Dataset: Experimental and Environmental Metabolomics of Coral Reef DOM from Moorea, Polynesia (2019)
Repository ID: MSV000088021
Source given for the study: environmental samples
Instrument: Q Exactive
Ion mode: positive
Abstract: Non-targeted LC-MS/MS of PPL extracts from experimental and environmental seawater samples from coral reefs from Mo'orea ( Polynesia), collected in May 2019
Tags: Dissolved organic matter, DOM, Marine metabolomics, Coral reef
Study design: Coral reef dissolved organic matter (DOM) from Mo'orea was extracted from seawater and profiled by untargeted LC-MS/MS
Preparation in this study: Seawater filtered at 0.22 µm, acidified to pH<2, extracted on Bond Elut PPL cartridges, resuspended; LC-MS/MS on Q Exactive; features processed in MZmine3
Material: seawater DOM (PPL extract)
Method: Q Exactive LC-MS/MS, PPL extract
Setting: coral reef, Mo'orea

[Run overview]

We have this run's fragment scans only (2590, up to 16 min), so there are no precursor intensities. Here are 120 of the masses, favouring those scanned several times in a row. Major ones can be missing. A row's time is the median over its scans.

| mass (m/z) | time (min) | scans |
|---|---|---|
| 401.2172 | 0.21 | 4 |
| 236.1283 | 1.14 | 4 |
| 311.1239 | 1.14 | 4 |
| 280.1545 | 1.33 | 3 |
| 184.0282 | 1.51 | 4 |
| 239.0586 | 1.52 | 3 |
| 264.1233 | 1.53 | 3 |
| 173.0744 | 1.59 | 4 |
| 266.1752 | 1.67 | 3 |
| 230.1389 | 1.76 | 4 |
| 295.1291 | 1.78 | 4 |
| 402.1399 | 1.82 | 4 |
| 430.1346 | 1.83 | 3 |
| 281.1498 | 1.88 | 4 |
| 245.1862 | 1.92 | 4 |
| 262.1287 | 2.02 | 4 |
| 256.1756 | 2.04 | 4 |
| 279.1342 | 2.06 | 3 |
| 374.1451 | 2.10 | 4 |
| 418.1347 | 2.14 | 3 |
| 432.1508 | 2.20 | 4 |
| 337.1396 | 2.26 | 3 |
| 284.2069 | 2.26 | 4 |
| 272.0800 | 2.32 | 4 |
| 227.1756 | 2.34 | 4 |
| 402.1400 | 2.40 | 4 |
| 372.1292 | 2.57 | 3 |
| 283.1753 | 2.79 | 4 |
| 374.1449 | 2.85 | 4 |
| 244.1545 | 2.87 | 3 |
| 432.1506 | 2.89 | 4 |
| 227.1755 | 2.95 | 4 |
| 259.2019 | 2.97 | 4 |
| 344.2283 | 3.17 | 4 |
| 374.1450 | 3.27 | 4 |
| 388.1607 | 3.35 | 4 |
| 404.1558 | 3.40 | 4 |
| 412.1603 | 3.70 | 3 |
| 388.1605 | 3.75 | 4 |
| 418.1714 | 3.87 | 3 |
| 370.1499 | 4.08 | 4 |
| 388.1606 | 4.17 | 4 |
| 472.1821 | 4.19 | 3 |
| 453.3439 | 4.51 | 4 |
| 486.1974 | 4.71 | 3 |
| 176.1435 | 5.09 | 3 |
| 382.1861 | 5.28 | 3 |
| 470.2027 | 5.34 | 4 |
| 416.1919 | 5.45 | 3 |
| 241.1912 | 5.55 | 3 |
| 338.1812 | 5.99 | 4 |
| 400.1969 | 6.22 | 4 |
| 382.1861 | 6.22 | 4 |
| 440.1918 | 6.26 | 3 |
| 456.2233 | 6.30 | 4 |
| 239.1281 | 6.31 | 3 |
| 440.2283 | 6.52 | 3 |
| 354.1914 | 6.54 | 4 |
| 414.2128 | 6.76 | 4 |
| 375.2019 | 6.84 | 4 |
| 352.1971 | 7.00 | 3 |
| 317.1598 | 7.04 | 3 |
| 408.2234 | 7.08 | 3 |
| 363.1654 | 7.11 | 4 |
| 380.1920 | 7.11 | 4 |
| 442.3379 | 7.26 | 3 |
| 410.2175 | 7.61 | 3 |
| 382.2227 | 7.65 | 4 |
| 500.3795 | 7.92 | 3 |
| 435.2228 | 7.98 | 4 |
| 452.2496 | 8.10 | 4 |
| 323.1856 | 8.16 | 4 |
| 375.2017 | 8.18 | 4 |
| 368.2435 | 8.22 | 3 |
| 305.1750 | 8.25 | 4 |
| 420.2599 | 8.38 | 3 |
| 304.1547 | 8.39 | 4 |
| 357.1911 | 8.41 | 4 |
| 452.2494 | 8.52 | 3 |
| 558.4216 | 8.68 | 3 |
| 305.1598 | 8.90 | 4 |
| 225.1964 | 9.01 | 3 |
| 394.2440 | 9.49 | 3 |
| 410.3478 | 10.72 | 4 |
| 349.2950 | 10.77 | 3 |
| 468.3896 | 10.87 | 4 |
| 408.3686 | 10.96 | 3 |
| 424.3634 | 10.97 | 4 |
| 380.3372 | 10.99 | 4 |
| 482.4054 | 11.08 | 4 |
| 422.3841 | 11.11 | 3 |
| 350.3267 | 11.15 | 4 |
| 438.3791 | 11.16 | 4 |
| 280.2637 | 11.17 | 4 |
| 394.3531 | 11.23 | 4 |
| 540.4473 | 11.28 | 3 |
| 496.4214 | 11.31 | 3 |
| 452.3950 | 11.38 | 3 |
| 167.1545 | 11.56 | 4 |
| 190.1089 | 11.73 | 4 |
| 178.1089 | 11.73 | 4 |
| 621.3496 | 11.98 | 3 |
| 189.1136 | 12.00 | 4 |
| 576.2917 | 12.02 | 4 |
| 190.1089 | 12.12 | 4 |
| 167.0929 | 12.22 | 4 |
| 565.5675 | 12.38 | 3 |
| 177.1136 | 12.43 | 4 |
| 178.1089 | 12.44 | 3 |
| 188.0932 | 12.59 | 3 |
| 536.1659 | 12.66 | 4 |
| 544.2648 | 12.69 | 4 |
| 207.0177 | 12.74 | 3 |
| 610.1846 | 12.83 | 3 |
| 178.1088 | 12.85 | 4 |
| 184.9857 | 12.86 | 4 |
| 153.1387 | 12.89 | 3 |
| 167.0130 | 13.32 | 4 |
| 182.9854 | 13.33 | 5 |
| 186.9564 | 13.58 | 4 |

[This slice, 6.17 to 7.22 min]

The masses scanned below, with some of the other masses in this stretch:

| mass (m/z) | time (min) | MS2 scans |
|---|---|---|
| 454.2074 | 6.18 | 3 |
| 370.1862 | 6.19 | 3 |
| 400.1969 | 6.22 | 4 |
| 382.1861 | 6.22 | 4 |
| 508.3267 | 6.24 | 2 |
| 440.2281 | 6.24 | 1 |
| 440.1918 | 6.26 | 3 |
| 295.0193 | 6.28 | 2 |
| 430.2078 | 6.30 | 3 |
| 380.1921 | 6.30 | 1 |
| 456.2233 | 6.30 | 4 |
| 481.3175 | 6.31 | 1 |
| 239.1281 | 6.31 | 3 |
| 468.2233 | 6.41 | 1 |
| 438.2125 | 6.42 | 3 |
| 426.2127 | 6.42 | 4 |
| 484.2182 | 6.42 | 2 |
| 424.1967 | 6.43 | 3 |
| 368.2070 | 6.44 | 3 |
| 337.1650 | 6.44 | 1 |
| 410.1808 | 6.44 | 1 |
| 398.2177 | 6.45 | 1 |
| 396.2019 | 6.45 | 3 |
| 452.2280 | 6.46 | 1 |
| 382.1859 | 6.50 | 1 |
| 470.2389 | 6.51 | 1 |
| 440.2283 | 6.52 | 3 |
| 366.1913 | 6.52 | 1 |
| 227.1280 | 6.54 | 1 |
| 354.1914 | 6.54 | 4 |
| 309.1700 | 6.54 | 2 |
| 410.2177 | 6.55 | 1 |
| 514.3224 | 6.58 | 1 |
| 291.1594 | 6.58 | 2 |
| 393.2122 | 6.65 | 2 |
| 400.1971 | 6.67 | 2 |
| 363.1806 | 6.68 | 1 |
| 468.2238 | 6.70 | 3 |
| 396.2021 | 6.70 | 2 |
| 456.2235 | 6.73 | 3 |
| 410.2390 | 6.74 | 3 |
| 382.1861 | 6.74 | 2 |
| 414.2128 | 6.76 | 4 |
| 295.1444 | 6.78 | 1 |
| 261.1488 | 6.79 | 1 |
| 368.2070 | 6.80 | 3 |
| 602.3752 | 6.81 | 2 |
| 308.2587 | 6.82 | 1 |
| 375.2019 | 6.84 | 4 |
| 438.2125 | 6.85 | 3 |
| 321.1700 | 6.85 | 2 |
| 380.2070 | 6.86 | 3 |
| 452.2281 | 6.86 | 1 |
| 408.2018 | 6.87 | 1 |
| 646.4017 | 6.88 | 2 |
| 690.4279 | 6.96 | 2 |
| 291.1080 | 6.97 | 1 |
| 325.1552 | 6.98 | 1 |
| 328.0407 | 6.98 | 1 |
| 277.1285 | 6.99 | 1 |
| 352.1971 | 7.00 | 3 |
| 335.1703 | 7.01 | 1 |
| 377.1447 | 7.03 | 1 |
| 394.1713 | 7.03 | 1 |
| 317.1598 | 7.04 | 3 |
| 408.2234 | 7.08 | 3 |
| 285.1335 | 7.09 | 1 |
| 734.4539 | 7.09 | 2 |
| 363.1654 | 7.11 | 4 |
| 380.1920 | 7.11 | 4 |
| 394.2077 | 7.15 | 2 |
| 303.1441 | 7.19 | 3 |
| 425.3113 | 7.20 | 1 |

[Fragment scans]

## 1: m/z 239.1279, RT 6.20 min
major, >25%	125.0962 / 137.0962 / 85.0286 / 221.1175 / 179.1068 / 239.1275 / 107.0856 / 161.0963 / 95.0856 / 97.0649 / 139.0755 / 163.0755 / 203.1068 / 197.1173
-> Ion C13H19O4+, likely [M+H]+ of C13H18O4; structure open. (p = 0.96).
Fragment ions:
  239.1275 C13H19O4+ (precursor)
  221.1175 C13H17O3+ (loss of H2O)
  203.1068 C13H15O2+ (loss of 2 H2O)
  197.1173 C11H17O3+ (loss of C2H2O)
  179.1068 C11H15O2+ (loss of C2H4O2)
  163.0755 C10H11O2+ (loss of C3H8O2)
  161.0963 C11H13O+ (loss of C2H6O3)
  139.0755 C8H11O2+
  137.0962 C9H13O+
  125.0962 C8H13O+
  107.0856 C8H11+
  97.0649 C6H9O+
  95.0856 C7H11+
  85.0286 C4H5O2+

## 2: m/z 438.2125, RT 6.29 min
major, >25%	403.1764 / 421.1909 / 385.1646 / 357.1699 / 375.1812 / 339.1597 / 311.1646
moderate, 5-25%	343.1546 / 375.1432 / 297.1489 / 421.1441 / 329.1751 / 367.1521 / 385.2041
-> Ion C22H32NO8+, likely [M+NH4]+ of C22H28O8; structure open. (p = 0.96).
Fragment ions:
  403.1764 C22H27O7+ (loss of H2O + NH3)
  385.1646 C22H25O6+ (loss of 2 H2O + NH3)
  375.1812 C21H27O6+ (loss of CH5NO2)
  375.1432 C20H23O7+
  357.1699 C21H25O5+
  343.1546 C20H23O5+
  339.1597 C21H23O4+
  329.1751 C20H25O4+
  311.1646 C20H23O3+
  297.1489 C19H21O3+

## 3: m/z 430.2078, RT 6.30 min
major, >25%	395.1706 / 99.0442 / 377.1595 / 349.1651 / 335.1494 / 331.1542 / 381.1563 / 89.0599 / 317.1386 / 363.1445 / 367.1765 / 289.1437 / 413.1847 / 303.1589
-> Ion C20H32NO9+, likely [M+NH4]+ of C20H28O9; structure open. (p = 0.98).
Fragment ions:
  395.1706 C20H27O8+ (loss of H2O + NH3)
  377.1595 C20H25O7+ (loss of 2 H2O + NH3)
  367.1765 C19H27O7+ (loss of CH5NO2)
  363.1445 C19H23O7+
  349.1651 C19H25O6+
  335.1494 C18H23O6+
  331.1542 C19H23O5+
  317.1386 C18H21O5+
  303.1589 C18H23O4+
  289.1437 C17H21O4+
  99.0442 C5H7O2+
  89.0599 C4H9O2+

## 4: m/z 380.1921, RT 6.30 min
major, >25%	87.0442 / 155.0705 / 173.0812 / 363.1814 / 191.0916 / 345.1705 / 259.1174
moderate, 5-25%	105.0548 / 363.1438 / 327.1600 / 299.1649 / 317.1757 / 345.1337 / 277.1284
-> Tentatively CC(O)CC(=O)OC(C)CC(=O)OC(C)CC(=O)OC(C)CC(=O)O or a related isomer (C16H26O9, [M+NH4]+). (p = 0.51). Class: Carboxylic acids and derivatives. A better scan would help confirm this.
Fragment ions:
  277.1284 C12H21O7+
  259.1174 C12H19O6+
  191.0916 C8H15O5+
  173.0812 C8H13O4+
  155.0705 C8H11O3+
  105.0548 C4H9O3+
  87.0442 C4H7O2+
Chance of each structure for C16H26O9 [M+NH4]+:
  CC(O)CC(=O)OC(C)CC(=O)OC(C)CC(=O)OC(C)CC(=O)O: 30%
  other: 70%

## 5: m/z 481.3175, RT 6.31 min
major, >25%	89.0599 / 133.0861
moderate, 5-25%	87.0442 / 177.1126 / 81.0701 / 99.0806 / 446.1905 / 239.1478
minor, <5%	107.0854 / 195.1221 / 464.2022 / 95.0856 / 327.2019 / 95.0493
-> Small ions: 133.0861 C6H13O3+, 99.0806 C6H11O+, 89.0599 C4H9O2+, 87.0442 C4H7O2+, 81.0701 C6H9+. Commonly read as 133.0861 (polyethylene glycol unit), 89.0599 (polyethylene glycol unit), though other structures fit. Tentative formulas, best first: C27H45O7+, score 0.17. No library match.

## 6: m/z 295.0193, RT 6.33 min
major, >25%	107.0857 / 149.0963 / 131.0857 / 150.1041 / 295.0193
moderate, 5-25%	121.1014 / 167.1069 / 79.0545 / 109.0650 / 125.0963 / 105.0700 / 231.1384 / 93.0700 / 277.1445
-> Small ions: 93.0700 C7H9+, 79.0545 C6H7+. No confident formula. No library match.

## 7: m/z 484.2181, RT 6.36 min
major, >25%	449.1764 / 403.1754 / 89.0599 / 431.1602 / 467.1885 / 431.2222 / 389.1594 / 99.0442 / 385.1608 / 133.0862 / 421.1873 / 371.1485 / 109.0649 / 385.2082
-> The ion is C23H34NO10+. (p = 1.00).
Fragment ions:
  421.1873 C22H29O8+ (loss of CH5NO2)
  403.1754 C22H27O7+
  389.1594 C21H25O7+
  371.1485 C21H23O6+
  133.0862 C6H13O3+
  109.0649 C7H9O+
  99.0442 C5H7O2+
  89.0599 C4H9O2+

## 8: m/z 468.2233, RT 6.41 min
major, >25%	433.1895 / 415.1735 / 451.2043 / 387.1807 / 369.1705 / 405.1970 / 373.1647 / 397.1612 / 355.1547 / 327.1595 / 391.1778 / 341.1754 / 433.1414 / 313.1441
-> Ion C23H34NO9+, likely [M+NH4]+ of C23H30O9; structure open. (p = 0.94).
Fragment ions:
  387.1807 C22H27O6+
  373.1647 C21H25O6+
  369.1705 C22H25O5+
  355.1547 C21H23O5+
  341.1754 C21H25O4+
  327.1595 C20H23O4+

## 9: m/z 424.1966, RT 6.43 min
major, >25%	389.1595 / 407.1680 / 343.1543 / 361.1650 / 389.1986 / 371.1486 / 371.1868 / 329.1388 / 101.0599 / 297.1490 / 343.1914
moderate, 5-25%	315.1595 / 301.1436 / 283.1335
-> Ion C21H30NO8+, likely [M+NH4]+ of C21H26O8; structure open. (p = 0.94).
Fragment ions:
  389.1595 C21H25O7+ (loss of H2O + NH3)
  371.1486 C21H23O6+ (loss of 2 H2O + NH3)
  361.1650 C20H25O6+ (loss of CH5NO2)
  343.1543 C20H23O5+
  329.1388 C19H21O5+
  315.1595 C19H23O4+
  301.1436 C18H21O4+
  297.1490 C19H21O3+
  283.1335 C18H19O3+
  101.0599 C5H9O2+

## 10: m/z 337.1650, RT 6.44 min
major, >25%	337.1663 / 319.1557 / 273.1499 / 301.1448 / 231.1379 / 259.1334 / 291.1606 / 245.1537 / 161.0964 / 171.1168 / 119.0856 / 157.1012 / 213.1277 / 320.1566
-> Ion C18H25O6+, likely [M+H]+ of C18H24O6; structure open. (p = 0.96).
Fragment ions:
  337.1663 C18H25O6+ (precursor)
  259.1334 C16H19O3+ (loss of C2H6O3)
  245.1537 C16H21O2+ (loss of C2H4O4)
  231.1379 C15H19O2+
  213.1277 C15H17O+
  171.1168 C13H15+
  161.0964 C11H13O+
  157.1012 C12H13+
  119.0856 C9H11+

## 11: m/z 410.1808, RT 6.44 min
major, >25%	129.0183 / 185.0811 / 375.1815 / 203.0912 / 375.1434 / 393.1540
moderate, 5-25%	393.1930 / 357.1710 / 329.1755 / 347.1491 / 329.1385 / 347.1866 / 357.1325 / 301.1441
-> Ion C20H28NO8+, likely [M+NH4]+ of C20H24O8; structure open. (p = 0.84).
Fragment ions:
  393.1540 C20H25O8+ (loss of NH3)
  375.1434 C20H23O7+ (loss of H2O + NH3)
  357.1325 C20H21O6+ (loss of 2 H2O + NH3)
  347.1491 C19H23O6+ (loss of CH5NO2)
  329.1385 C19H21O5+
  301.1441 C18H21O4+
  203.0912 C9H15O5+
  185.0811 C9H13O4+
  129.0183 C5H5O4+

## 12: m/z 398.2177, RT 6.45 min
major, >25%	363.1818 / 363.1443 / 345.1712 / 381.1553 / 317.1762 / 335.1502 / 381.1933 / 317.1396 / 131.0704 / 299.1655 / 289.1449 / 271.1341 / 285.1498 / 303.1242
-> Ion C20H32NO7+, likely [M+NH4]+ of C20H28O7; structure open.

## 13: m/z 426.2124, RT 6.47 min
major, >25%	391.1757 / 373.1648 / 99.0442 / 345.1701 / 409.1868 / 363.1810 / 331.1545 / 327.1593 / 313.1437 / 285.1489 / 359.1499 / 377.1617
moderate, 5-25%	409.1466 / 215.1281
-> Ion C21H32NO8+, likely [M+NH4]+ of C21H28O8; structure open. (p = 0.95).
Fragment ions:
  409.1868 C21H29O8+ (loss of NH3)
  391.1757 C21H27O7+ (loss of H2O + NH3)
  373.1648 C21H25O6+ (loss of 2 H2O + NH3)
  363.1810 C20H27O6+ (loss of CH5NO2)
  359.1499 C20H23O6+
  345.1701 C20H25O5+
  331.1545 C19H23O5+
  327.1593 C20H23O4+
  313.1437 C19H21O4+
  285.1489 C18H21O3+
  215.1281 C11H19O4+
  99.0442 C5H7O2+

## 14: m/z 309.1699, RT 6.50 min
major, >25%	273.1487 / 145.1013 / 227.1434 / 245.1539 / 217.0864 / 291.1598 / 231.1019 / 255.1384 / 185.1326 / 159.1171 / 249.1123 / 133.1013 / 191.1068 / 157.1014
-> The ion is C17H25O5+. (p = 1.00).
Fragment ions:
  291.1598 C17H23O4+ (loss of H2O)
  273.1487 C17H21O3+ (loss of 2 H2O)
  255.1384 C17H19O2+ (loss of 3 H2O)
  249.1123 C14H17O4+ (loss of C3H8O)
  245.1539 C16H21O2+ (loss of CH2O2 + H2O)
  231.1019 C14H15O3+
  227.1434 C16H19O+
  191.1068 C12H15O2+
  185.1326 C14H17+
  159.1171 C12H15+
  157.1014 C12H13+
  145.1013 C11H13+
  133.1013 C10H13+

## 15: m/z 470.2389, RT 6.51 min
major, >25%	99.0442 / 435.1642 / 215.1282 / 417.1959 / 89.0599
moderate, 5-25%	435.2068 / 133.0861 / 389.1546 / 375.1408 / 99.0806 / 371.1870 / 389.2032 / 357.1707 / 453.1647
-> Ion C23H36NO9+, likely [M+NH4]+ of C23H32O9; structure open. (p = 0.93).
Fragment ions:
  371.1870 C22H27O5+
  357.1707 C21H25O5+
  215.1282 C11H19O4+
  133.0861 C6H13O3+
  99.0806 C6H11O+
  99.0442 C5H7O2+
  89.0599 C4H9O2+

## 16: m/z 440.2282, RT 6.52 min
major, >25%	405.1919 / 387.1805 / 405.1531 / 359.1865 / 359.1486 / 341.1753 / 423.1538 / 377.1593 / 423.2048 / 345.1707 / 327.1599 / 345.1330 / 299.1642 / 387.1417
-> Ion C22H34NO8+, likely [M+NH4]+ of C22H30O8; structure open. (p = 0.95).
Fragment ions:
  405.1919 C22H29O7+ (loss of H2O + NH3)
  387.1805 C22H27O6+ (loss of 2 H2O + NH3)
  377.1593 C20H25O7+
  359.1865 C21H27O5+
  359.1486 C20H23O6+
  345.1707 C20H25O5+
  345.1330 C19H21O6+
  341.1753 C21H25O4+
  327.1599 C20H23O4+
  299.1642 C19H23O3+

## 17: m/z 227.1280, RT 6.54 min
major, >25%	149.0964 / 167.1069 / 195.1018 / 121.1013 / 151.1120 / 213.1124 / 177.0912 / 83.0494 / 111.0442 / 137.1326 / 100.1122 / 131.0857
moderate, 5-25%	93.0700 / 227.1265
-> Ion C12H19O4+, likely [M+H]+ of C12H18O4; structure open. (p = 0.99).
Fragment ions:
  227.1265 C12H19O4+ (precursor)
  213.1124 C11H17O4+ (loss of CH2)
  195.1018 C11H15O3+ (loss of CH4O)
  177.0912 C11H13O2+
  167.1069 C10H15O2+ (loss of C2H4O2)
  151.1120 C10H15O+ (loss of C2H4O3)
  149.0964 C10H13O+ (loss of C2H6O3)
  137.1326 C10H17+ (loss of C2H2O4)
  131.0857 C10H11+
  121.1013 C9H13+
  111.0442 C6H7O2+
  93.0700 C7H9+
  83.0494 C5H7O+

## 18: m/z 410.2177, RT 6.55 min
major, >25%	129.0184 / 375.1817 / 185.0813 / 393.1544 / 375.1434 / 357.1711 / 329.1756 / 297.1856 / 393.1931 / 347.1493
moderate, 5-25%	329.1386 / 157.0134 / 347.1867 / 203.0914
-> Ion C21H32NO7+, likely [M+NH4]+ of C21H28O7; structure open. (p = 0.94).
Fragment ions:
  375.1817 C21H27O6+ (loss of H2O + NH3)
  357.1711 C21H25O5+ (loss of 2 H2O + NH3)
  347.1867 C20H27O5+ (loss of CH5NO2)
  347.1493 C19H23O6+
  329.1756 C20H25O4+
  329.1386 C19H21O5+
  297.1856 C20H25O2+
  203.0914 C9H15O5+
  185.0813 C9H13O4+
  157.0134 C6H5O5+
  129.0184 C5H5O4+

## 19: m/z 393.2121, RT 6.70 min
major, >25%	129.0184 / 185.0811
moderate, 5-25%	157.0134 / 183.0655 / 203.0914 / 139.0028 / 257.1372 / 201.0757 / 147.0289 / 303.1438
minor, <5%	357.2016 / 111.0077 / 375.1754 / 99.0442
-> Ion C18H33O9+, likely [M+H]+ of C18H32O9; structure open. (p = 0.97). Class: Carboxylic acids and derivatives.
Fragment ions:
  303.1438 C14H23O7+ (loss of C4H10O2)
  203.0914 C9H15O5+
  201.0757 C9H13O5+
  185.0811 C9H13O4+
  183.0655 C9H11O4+
  157.0134 C6H5O5+
  147.0289 C5H7O5+
  129.0184 C5H5O4+
  111.0077 C5H3O3+

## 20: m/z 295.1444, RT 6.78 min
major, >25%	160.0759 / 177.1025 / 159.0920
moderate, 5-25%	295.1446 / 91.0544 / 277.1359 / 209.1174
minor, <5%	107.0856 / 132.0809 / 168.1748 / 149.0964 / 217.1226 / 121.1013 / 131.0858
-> Ion C18H19N2O2+, likely [M+H]+ of C18H18N2O2; structure open. (p = 0.97).
Fragment ions:
  295.1446 C18H19N2O2+ (precursor)
  177.1025 C10H13N2O+
  160.0759 C10H10NO+
  159.0920 C10H11N2+
  132.0809 C9H10N+
  107.0856 C8H11+
  91.0544 C7H7+
Chance of each structure for C18H18N2O2 [M+H]+:
  O=C(Cc1ccccc1)NCCc1c[nH]c2ccc(O)cc12 (in silico): 6%
  N-[2-(2-oxo-1,3-dihydroindol-3-yl)ethyl]-2-phenylacetamide, O=C(Cc1ccccc1)NCCC1C(=O)Nc2ccccc21: 4%
  other: 90%

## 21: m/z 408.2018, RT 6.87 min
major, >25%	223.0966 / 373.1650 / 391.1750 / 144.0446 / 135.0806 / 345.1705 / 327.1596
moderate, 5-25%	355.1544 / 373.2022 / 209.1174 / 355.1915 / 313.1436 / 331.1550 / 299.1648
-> The ion is C21H30NO7+. (p = 1.00).
Fragment ions:
  391.1750 C21H27O7+ (loss of NH3)
  373.1650 C21H25O6+ (loss of H2O + NH3)
  355.1544 C21H23O5+ (loss of 2 H2O + NH3)
  345.1705 C20H25O5+ (loss of CH5NO2)
  331.1550 C19H23O5+ (loss of C2H7NO2)
  327.1596 C20H23O4+
  313.1436 C19H21O4+
  299.1648 C19H23O3+
  223.0966 C12H15O4+
  209.1174 C12H17O3+
  135.0806 C9H11O+

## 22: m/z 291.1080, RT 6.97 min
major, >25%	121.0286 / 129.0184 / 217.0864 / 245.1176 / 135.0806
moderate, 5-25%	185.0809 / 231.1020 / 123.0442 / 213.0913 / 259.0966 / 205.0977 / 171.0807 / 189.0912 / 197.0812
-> Ion C12H19O8+, likely [M+H]+ of C12H18O8; structure open. (p = 0.97). Class: Carboxylic acids and derivatives.
Fragment ions:
  197.0812 C10H13O4+ (loss of C2H6O4)
  185.0809 C9H13O4+
  135.0806 C9H11O+
  129.0184 C5H5O4+
  123.0442 C7H7O2+
  121.0286 C7H5O2+

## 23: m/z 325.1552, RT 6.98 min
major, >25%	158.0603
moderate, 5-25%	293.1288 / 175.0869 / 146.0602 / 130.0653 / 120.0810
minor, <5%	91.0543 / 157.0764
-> Ion C19H21N2O3+, likely [M+H]+ of C19H20N2O3; structure open. (p = 0.94).
Fragment ions:
  293.1288 C18H17N2O2+ (loss of CH4O)
  175.0869 C10H11N2O+
  158.0603 C10H8NO+
  146.0602 C9H8NO+
  130.0653 C9H8N+
  120.0810 C8H10N+
  91.0543 C7H7+
Chance of each structure for C19H20N2O3 [M+H]+:
  COC1(CCNC(=O)Cc2ccccc2)C(=O)Nc2ccccc21 (in silico): 17%
  other: 83%

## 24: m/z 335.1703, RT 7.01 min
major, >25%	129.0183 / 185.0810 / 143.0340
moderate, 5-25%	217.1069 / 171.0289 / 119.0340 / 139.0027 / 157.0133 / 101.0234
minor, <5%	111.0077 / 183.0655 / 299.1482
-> Ion C15H27O8+, likely [M+H]+ of C15H26O8; structure open. (p = 0.98).
Fragment ions:
  217.1069 C10H17O5+
  185.0810 C9H13O4+
  171.0289 C7H7O5+
  157.0133 C6H5O5+
  143.0340 C6H7O4+
  129.0183 C5H5O4+
  119.0340 C4H7O4+
  111.0077 C5H3O3+
  101.0234 C4H5O3+

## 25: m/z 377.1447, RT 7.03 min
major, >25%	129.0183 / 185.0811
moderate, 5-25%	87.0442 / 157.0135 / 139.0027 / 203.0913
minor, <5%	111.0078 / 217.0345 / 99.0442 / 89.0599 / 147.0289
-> The ion is C16H25O10+. (p = 0.99). Class: Carboxylic acids and derivatives.
Fragment ions:
  217.0345 C8H9O7+
  203.0913 C9H15O5+
  185.0811 C9H13O4+
  157.0135 C6H5O5+
  129.0183 C5H5O4+
  111.0078 C5H3O3+
  99.0442 C5H7O2+
  87.0442 C4H7O2+

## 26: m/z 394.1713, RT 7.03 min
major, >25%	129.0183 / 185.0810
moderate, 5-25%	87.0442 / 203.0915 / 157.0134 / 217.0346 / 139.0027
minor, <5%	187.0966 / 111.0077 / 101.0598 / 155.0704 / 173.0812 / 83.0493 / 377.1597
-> Ion C16H28NO10+, likely [M+NH4]+ of C16H24O10; structure open. (p = 0.98). Class: Carboxylic acids and derivatives.
Fragment ions:
  217.0346 C8H9O7+
  203.0915 C9H15O5+
  187.0966 C9H15O4+
  185.0810 C9H13O4+
  157.0134 C6H5O5+
  129.0183 C5H5O4+
  111.0077 C5H3O3+
  101.0598 C5H9O2+
  87.0442 C4H7O2+

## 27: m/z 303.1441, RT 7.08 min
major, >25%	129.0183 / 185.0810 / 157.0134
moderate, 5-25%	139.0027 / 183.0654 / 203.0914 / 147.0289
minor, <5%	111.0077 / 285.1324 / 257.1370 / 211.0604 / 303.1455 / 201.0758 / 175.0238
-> The ion is C14H23O7+. (p = 1.00). Class: Carboxylic acids and derivatives.
Fragment ions:
  303.1455 C14H23O7+ (precursor)
  203.0914 C9H15O5+
  185.0810 C9H13O4+
  183.0654 C9H11O4+
  157.0134 C6H5O5+
  147.0289 C5H7O5+
  129.0183 C5H5O4+
  111.0077 C5H3O3+

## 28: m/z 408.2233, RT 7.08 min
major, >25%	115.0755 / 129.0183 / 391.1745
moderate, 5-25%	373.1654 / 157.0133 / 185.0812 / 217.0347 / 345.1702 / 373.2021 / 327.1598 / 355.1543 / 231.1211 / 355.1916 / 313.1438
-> Ion C18H34NO9+, likely [M+NH4]+ of C18H30O9; structure open. (p = 0.95). Class: Carboxylic acids and derivatives.
Fragment ions:
  217.0347 C8H9O7+
  185.0812 C9H13O4+
  157.0133 C6H5O5+
  129.0183 C5H5O4+
  115.0755 C6H11O2+

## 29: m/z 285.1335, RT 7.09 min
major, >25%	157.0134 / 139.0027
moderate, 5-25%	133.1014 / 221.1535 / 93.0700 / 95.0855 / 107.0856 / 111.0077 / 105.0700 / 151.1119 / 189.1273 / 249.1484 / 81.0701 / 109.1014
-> The ion is C14H21O6+. (p = 0.99).
Fragment ions:
  189.1273 C13H17O+ (loss of CH4O5)
  157.0134 C6H5O5+
  151.1119 C10H15O+
  133.1014 C10H13+
  111.0077 C5H3O3+
  109.1014 C8H13+
  107.0856 C8H11+
  105.0700 C8H9+
  95.0855 C7H11+
  93.0700 C7H9+
  81.0701 C6H9+

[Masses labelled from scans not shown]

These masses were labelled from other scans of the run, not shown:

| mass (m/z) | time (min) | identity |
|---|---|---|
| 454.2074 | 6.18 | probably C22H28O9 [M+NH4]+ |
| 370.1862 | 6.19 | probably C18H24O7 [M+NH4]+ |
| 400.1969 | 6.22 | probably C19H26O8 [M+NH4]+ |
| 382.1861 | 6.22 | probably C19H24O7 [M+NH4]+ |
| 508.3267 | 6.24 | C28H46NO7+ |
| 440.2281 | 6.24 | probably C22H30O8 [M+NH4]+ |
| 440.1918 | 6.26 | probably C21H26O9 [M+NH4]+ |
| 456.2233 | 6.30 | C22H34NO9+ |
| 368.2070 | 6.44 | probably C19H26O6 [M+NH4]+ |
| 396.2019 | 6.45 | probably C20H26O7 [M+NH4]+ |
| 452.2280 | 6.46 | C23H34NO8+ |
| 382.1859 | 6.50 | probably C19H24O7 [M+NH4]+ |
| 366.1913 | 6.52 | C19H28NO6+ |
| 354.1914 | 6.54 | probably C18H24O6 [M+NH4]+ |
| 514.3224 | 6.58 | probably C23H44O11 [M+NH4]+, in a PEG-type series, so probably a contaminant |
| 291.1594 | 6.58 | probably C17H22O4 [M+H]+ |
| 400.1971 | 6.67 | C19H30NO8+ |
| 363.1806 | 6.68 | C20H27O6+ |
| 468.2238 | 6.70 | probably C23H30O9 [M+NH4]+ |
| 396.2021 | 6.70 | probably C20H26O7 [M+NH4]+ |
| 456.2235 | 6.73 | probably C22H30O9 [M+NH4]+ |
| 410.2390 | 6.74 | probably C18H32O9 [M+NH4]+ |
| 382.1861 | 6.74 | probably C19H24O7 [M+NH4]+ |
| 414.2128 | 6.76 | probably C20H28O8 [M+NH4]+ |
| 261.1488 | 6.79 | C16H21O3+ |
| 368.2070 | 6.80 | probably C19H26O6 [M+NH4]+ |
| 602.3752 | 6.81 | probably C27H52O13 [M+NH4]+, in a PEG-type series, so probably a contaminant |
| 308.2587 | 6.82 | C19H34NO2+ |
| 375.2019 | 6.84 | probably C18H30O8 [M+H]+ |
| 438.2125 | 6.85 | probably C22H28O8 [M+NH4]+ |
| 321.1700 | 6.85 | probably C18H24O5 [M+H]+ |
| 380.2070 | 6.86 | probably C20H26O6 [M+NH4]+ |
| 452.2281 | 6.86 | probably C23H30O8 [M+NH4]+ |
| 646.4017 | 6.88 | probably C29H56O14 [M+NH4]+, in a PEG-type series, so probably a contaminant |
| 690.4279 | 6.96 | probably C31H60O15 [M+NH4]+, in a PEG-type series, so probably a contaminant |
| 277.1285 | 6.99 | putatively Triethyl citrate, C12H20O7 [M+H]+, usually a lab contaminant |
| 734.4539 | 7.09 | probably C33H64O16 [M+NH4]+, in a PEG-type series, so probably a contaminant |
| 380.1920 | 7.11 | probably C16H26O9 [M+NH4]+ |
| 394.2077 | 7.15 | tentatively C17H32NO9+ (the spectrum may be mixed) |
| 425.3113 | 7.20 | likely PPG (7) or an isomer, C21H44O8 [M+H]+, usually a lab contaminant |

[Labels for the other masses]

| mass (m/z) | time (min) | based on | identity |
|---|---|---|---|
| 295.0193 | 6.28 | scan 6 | no label |
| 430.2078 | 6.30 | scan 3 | probably C20H28O9 [M+NH4]+ |
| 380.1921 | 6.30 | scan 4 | tentatively CC(O)CC(=O)OC(C)CC(=O)OC(C)CC(=O)OC(C)CC(=O)O or an isomer, C16H26O9 [M+NH4]+ |
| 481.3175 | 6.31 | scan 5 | no label |
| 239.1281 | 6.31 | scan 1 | probably C13H18O4 [M+H]+ |
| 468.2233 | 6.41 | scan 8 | probably C23H30O9 [M+NH4]+ |
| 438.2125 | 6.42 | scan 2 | probably C22H28O8 [M+NH4]+ |
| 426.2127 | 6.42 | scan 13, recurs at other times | probably C21H28O8 [M+NH4]+ (perhaps background, or a peak's tail) |
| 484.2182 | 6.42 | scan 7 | C23H34NO10+ |
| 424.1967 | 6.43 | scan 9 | probably C21H26O8 [M+NH4]+ |
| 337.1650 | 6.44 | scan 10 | probably C18H24O6 [M+H]+ |
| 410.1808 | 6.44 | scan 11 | probably C20H24O8 [M+NH4]+ |
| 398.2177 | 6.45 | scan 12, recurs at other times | probably C20H28O7 [M+NH4]+ (perhaps background, or a peak's tail) |
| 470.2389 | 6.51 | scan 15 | probably C23H32O9 [M+NH4]+ |
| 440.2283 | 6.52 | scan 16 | probably C22H30O8 [M+NH4]+ |
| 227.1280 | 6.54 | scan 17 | probably C12H18O4 [M+H]+ |
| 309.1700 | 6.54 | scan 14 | C17H25O5+ |
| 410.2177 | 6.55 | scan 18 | probably C21H28O7 [M+NH4]+ |
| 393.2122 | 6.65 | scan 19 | probably C18H32O9 [M+H]+ |
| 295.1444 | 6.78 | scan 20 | probably C18H18N2O2 [M+H]+ |
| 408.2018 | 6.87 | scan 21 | C21H30NO7+ |
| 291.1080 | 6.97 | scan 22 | probably C12H18O8 [M+H]+ |
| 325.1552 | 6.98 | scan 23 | probably C19H20N2O3 [M+H]+ |
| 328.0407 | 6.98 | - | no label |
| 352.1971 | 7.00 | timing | probably [M+NH4]+ of the molecule that gives 335.1703 (C15H26O8) |
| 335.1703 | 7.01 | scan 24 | probably C15H26O8 [M+H]+ |
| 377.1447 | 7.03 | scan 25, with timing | probably [M+H]+ of the molecule that gives 394.1713 (C16H24O10) |
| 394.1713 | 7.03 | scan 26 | probably C16H24O10 [M+NH4]+ |
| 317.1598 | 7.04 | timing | probably [M+H-H2O]+ of the molecule that gives 335.1703 (C15H26O8) |
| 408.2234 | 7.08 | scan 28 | probably C18H30O9 [M+NH4]+ |
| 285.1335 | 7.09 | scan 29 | C14H21O6+ |
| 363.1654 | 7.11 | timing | probably [M+H]+ of the molecule that gives 380.1920 (C16H26O9) |
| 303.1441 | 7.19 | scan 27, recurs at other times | C14H23O7+ (perhaps background, or a peak's tail) |

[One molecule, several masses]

- At 7.01 min, 3 masses probably come from one molecule, C15H26O8: 335.1703 [M+H]+, 352.1971 [M+NH4]+ and 317.1598 [M+H-H2O]+.
- At 7.03 min, 2 masses probably come from one molecule, C16H24O10: 394.1713 [M+NH4]+ and 377.1447 [M+H]+.
- At 7.11 min, 2 masses probably come from one molecule, C16H26O9: 380.1920 [M+NH4]+ and 363.1654 [M+H]+.